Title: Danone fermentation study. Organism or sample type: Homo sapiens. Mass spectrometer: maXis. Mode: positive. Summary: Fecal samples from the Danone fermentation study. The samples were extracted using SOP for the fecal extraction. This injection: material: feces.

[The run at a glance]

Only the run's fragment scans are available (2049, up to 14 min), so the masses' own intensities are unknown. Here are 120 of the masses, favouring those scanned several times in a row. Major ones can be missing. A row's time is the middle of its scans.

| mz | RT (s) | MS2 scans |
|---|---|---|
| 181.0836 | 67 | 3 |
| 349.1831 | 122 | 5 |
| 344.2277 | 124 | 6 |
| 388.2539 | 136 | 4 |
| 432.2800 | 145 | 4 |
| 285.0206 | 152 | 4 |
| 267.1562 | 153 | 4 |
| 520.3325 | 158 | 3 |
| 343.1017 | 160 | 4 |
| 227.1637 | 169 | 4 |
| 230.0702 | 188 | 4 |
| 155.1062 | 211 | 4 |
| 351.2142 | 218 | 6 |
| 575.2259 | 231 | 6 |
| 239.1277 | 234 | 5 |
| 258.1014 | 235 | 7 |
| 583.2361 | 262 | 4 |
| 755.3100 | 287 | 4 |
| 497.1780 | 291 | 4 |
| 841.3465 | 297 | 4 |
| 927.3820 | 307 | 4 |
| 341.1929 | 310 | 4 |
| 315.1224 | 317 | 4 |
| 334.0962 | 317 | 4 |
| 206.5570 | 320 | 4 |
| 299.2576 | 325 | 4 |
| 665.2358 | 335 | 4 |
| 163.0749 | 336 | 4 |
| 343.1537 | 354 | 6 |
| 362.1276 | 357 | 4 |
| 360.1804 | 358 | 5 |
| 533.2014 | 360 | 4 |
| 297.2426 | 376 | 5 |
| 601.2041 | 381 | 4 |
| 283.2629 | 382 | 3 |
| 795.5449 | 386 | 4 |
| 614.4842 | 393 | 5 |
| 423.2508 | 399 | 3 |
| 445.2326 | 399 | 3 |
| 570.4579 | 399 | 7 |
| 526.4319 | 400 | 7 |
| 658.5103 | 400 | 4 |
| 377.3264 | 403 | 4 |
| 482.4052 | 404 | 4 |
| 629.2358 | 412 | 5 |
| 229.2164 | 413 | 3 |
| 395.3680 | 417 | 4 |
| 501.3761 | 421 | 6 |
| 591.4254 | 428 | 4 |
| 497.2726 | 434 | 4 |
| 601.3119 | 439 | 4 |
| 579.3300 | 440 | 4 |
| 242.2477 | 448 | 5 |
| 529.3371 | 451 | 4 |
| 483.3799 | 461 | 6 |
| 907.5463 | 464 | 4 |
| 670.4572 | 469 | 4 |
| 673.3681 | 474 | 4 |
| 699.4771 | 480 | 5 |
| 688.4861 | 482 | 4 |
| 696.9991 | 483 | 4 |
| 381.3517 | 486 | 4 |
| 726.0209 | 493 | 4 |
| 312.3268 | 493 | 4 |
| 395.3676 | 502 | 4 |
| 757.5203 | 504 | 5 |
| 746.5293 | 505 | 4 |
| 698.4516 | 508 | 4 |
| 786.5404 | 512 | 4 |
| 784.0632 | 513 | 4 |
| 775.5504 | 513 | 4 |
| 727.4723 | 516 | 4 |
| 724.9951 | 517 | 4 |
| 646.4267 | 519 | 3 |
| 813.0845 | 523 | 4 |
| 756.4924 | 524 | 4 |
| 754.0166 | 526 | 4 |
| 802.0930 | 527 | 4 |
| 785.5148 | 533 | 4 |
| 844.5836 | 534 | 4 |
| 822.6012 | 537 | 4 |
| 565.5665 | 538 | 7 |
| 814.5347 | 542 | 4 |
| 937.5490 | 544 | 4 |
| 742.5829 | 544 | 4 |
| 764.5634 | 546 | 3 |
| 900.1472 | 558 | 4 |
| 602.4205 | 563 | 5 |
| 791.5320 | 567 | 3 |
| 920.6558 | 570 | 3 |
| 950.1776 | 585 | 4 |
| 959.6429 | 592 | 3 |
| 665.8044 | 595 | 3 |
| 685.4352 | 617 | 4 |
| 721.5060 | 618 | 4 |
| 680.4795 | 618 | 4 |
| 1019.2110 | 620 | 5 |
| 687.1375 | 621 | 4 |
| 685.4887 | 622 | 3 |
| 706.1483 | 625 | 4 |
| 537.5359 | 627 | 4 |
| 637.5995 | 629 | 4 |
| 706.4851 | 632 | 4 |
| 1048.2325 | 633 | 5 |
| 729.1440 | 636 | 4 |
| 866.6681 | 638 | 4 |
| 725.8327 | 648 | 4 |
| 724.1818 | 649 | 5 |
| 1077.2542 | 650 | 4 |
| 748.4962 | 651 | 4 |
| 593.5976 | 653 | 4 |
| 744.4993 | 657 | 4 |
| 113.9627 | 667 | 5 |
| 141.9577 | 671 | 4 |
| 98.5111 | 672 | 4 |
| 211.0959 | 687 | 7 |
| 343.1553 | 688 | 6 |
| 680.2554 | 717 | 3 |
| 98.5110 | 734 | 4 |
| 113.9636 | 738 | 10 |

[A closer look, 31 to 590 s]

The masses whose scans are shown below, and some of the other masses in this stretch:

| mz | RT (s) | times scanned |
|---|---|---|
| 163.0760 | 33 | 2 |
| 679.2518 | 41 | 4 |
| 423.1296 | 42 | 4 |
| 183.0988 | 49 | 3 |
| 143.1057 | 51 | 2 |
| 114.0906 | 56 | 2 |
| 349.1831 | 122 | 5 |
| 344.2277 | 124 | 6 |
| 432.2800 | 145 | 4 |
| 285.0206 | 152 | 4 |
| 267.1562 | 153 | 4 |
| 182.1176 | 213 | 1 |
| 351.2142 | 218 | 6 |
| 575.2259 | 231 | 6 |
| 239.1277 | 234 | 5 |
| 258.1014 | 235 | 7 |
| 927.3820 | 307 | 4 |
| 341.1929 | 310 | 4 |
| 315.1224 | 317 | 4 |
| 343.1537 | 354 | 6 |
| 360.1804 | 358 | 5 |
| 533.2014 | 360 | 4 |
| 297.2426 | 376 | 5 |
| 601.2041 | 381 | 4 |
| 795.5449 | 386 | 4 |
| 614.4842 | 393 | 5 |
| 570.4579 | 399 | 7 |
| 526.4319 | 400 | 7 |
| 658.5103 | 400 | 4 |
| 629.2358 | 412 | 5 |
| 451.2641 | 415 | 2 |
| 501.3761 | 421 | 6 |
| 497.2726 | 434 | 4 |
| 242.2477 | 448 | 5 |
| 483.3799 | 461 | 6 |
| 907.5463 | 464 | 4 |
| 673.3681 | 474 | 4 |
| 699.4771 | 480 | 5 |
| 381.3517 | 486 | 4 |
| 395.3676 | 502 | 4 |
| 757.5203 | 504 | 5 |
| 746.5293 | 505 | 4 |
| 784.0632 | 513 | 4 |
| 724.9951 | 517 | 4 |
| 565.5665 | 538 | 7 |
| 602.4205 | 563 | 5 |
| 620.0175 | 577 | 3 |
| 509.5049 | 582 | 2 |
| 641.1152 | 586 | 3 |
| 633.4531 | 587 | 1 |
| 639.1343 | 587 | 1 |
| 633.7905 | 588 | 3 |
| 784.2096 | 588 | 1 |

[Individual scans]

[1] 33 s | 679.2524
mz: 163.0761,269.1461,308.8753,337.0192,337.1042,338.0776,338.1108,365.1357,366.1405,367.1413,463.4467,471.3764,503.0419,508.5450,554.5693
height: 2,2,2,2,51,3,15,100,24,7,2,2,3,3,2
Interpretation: Formula candidates: C26H44N2NaO17+ 0.13. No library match.

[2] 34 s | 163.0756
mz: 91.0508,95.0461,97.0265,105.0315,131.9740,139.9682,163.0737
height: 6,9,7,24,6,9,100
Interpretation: Best ion formula, uncertain: C10H11O2+.

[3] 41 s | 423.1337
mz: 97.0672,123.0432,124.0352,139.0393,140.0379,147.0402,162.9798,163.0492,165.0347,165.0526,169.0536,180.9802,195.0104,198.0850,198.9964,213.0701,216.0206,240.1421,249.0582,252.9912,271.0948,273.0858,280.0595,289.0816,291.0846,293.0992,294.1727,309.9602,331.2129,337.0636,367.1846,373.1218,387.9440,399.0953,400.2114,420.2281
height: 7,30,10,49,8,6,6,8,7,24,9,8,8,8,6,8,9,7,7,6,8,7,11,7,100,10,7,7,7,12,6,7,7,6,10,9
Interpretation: Fragments with one fitting formula: 139.0393 C7H7O3+. Formula candidates: C18H23N4O6S+ 0.13. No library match.

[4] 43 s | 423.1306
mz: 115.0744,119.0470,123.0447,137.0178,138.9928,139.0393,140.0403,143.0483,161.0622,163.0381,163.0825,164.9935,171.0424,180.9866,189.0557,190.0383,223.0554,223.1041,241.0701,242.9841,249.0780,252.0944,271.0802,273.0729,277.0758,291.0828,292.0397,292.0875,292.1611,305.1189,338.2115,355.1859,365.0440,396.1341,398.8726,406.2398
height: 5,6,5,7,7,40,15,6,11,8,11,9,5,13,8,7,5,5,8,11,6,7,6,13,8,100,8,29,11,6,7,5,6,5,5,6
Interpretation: Fragments: 241.0701 C11H13O6+, 163.0381 C9H7O3+, 143.0483 C10H7O+, 139.0393 C7H7O3+. Best ion formula, uncertain: C20H23O10+. Some main peaks are unassigned, so the spectrum may be mixed.

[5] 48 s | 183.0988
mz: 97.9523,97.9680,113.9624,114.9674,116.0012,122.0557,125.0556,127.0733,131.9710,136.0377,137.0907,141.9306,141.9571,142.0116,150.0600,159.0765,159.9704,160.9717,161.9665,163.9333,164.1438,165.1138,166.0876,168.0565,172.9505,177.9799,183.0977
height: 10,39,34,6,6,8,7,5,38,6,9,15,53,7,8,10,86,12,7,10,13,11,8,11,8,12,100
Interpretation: Reads as inorganic or metal-containing ion. Estimated probability 0.80.

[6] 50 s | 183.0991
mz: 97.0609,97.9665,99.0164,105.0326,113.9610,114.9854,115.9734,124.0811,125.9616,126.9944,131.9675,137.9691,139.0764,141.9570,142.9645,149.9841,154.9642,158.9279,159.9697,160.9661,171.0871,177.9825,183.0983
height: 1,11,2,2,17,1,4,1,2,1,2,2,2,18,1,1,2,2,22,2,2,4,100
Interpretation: Reads as inorganic or metal-containing ion. Estimated probability 0.80.

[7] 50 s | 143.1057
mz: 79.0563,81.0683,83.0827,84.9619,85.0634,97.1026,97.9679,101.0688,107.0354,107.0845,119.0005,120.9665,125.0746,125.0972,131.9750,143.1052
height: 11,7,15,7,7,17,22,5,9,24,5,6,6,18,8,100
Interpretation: Neutral losses: 2 H2O to 107.0845. Ion formula C8H15O2+; adduct and structure open. This scan alone may not settle the call.

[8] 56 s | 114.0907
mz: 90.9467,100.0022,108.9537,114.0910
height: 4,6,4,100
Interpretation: Best ion formula, uncertain: C6H12NO+.

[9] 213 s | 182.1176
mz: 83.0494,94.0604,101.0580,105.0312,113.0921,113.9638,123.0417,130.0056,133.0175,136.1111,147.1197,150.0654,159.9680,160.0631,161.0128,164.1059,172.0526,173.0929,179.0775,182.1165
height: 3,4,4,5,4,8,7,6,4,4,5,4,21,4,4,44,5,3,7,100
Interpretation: Neutral losses: H2O to 164.1059. Fragments: 164.1059 C10H14NO+, 136.1111 C9H14N+, 83.0494 C5H7O+. C10H16NO2+; most likely C10H15NO2 as [M+H]+. No structure assigned.

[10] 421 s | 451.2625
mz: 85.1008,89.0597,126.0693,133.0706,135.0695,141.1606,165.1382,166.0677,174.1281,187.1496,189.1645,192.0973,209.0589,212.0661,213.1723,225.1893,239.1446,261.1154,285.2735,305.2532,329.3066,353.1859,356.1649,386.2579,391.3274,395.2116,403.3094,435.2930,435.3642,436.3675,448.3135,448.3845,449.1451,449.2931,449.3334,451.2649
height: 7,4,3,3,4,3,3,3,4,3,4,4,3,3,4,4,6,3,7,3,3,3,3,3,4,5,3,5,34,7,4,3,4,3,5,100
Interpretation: Fragments with one fitting formula: 174.1281 C12H16N+, 165.1382 C10H17N2+, 89.0597 C4H9O2+, 85.1008 C6H13+. No confident formula. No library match.

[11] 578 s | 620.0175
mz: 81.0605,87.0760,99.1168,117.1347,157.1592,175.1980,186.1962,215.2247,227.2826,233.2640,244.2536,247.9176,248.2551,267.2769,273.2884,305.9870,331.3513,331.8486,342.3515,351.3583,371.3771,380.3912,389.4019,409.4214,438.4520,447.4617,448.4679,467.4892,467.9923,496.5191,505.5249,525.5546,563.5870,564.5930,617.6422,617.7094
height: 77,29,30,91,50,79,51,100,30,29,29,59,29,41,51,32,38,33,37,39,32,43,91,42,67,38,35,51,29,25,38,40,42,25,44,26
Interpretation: Fragments with one fitting formula: 157.1592 C10H21O+, 99.1168 C7H15+. No confident formula. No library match.

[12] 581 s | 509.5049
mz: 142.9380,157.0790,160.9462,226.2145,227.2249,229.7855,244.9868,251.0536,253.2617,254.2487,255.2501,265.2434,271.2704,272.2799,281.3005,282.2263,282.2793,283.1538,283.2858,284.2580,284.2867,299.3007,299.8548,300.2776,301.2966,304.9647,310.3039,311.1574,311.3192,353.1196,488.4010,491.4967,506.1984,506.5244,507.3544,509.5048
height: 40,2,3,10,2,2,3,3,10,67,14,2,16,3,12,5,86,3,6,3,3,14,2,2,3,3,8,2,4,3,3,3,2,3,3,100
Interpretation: Tentatively N-[2-(tetradecanoylamino)ethyl]hexadecanamide, CCCCCCCCCCCCCCCC(=O)NCCNC(=O)CCCCCCCCCCCCC or a related isomer (C32H64N2O2, [M+H]+). This scan alone may not settle the call. Estimated probability 0.59.

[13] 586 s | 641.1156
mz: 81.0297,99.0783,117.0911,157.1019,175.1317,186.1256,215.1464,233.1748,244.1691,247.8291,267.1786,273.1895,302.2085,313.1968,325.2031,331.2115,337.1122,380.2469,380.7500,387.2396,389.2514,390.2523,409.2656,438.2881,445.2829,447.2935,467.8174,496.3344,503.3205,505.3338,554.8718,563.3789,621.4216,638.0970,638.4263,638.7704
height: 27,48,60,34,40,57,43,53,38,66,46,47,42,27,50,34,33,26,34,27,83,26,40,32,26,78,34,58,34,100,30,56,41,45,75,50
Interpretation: Best ion formula, uncertain: C30H25O16+. This scan alone may not settle the call. Some main peaks are unassigned, so the spectrum may be mixed.

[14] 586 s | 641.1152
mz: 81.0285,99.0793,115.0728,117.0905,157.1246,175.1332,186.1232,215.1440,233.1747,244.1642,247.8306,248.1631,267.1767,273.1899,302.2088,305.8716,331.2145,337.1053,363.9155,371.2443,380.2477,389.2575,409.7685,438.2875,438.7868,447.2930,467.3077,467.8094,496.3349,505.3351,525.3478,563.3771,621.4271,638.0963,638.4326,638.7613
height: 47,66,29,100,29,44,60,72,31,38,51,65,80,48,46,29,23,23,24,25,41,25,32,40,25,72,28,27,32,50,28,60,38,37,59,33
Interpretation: Best ion formula, uncertain: C30H25O16+. This scan alone may not settle the call. Some main peaks are unassigned, so the spectrum may be mixed.

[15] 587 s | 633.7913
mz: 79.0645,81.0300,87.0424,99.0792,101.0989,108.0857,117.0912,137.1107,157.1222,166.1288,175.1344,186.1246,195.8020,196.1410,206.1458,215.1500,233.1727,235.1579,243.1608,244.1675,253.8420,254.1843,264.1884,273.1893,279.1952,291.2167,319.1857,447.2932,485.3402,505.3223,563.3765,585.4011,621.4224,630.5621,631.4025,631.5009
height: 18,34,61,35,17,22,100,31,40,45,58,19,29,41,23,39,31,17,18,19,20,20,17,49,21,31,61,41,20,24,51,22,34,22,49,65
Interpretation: Fragments with one fitting formula: 157.1222 C9H17O2+, 117.0912 C6H13O2+. No confident formula. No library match.

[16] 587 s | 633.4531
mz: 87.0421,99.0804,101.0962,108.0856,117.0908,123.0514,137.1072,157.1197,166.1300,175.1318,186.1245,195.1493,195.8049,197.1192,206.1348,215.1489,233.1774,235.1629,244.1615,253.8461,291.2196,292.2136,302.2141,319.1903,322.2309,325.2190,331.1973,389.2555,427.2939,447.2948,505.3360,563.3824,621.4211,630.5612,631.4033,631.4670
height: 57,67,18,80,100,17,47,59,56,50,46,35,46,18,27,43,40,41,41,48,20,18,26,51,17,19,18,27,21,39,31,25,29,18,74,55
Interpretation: Fragments with one fitting formula: 137.1072 C8H13N2+, 101.0962 C6H13O+, 99.0804 C6H11O+. No confident formula. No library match.

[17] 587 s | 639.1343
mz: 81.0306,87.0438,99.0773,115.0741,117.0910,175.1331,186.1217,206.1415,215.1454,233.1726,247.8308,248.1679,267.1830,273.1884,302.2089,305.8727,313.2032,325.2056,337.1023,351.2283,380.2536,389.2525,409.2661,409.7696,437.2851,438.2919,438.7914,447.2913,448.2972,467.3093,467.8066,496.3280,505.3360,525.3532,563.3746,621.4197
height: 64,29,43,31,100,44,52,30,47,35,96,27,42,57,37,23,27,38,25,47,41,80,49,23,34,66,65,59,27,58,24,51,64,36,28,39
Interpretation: Fragments with one fitting formula: 117.0910 C6H13O2+, 87.0438 C4H7O2+. No confident formula. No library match.

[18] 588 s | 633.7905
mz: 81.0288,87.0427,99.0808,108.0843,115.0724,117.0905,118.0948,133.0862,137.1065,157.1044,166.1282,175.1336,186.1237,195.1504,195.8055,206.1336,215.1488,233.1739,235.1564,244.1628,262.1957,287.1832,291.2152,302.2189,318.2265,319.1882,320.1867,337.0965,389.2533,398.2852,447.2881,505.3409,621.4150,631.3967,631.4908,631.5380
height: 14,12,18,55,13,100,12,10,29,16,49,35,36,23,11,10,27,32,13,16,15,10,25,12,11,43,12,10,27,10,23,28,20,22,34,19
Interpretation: Fragments with one fitting formula: 137.1065 C8H13N2+, 133.0862 C6H13O3+, 99.0808 C6H11O+. No confident formula. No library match.

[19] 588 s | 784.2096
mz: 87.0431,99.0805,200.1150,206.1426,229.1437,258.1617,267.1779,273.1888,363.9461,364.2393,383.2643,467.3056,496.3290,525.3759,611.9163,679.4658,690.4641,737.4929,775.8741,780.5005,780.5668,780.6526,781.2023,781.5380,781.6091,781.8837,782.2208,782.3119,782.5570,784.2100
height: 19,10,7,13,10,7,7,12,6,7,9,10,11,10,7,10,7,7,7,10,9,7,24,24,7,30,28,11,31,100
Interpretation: Fragments with one fitting formula: 99.0805 C6H11O+, 87.0431 C4H7O2+. No confident formula. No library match.

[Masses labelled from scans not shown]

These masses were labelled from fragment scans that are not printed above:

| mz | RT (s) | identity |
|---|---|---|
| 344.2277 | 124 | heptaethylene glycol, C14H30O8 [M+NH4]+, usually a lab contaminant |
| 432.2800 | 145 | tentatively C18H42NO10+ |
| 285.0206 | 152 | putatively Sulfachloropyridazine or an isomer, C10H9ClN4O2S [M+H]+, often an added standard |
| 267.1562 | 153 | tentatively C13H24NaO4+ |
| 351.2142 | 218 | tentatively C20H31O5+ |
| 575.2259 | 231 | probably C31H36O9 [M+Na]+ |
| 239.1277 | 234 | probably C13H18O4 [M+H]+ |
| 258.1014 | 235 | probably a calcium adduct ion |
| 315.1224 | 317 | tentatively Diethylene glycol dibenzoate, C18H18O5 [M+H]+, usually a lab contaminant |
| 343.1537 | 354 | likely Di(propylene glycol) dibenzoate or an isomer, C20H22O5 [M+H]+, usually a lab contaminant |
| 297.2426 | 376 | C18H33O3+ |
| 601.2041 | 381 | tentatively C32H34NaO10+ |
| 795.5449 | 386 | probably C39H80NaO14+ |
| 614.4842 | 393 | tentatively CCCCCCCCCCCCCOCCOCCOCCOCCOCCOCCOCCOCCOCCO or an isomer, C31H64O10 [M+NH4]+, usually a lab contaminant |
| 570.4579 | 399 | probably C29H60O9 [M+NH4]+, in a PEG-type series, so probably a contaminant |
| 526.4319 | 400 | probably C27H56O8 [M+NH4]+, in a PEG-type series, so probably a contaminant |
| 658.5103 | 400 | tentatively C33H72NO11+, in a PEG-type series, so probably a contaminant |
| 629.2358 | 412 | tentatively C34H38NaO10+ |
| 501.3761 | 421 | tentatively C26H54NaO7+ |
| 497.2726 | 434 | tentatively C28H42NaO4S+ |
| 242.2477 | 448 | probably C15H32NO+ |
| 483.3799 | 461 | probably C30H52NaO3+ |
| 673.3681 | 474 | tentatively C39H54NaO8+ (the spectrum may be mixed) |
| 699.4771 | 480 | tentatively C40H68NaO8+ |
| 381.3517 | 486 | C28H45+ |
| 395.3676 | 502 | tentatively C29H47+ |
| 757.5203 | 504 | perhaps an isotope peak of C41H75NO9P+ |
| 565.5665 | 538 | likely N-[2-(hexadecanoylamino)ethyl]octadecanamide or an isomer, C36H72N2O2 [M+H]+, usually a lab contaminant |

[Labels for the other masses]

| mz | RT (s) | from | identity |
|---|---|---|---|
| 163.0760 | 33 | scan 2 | tentatively C10H11O2+ |
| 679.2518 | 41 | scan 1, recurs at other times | unlabelled (perhaps background, or a peak's tail) |
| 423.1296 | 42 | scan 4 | tentatively C20H23O10+ (the spectrum may be mixed) |
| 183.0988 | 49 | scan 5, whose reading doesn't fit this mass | unlabelled |
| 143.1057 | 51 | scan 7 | probably C8H15O2+ |
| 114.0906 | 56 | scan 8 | tentatively C6H12NO+ |
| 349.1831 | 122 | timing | probably [M+Na]+ of the molecule that gives 344.2277 (heptaethylene glycol), usually a lab contaminant |
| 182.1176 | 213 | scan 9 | probably C10H15NO2 [M+H]+ |
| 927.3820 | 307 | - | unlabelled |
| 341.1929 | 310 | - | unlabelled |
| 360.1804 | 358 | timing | probably [M+NH4]+ of the molecule that gives 343.1537 (likely Di(propylene glycol) dibenzoate or an isomer), usually a lab contaminant |
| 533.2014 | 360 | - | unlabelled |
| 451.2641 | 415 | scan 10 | unlabelled |
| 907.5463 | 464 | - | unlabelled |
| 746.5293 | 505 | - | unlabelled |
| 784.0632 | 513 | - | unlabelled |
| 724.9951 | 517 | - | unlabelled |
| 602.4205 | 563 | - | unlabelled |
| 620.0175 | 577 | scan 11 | unlabelled |
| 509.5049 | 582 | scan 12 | tentatively N-[2-(tetradecanoylamino)ethyl]hexadecanamide or an isomer, C32H64N2O2 [M+H]+, usually a lab contaminant |
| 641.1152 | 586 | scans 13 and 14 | tentatively C30H25O16+ (the spectrum may be mixed) |
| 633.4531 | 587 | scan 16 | unlabelled |
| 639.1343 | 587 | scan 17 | unlabelled |
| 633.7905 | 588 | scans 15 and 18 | unlabelled |
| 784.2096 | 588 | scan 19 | unlabelled |

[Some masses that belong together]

- At 124 s, 2 masses probably come from one molecule, heptaethylene glycol (C14H30O8), usually a lab contaminant: 344.2277 [M+NH4]+ and 349.1831 [M+Na]+.
- At 354 s, 2 masses probably come from one molecule, likely Di(propylene glycol) dibenzoate or an isomer (C20H22O5), usually a lab contaminant: 343.1537 [M+H]+ and 360.1804 [M+NH4]+.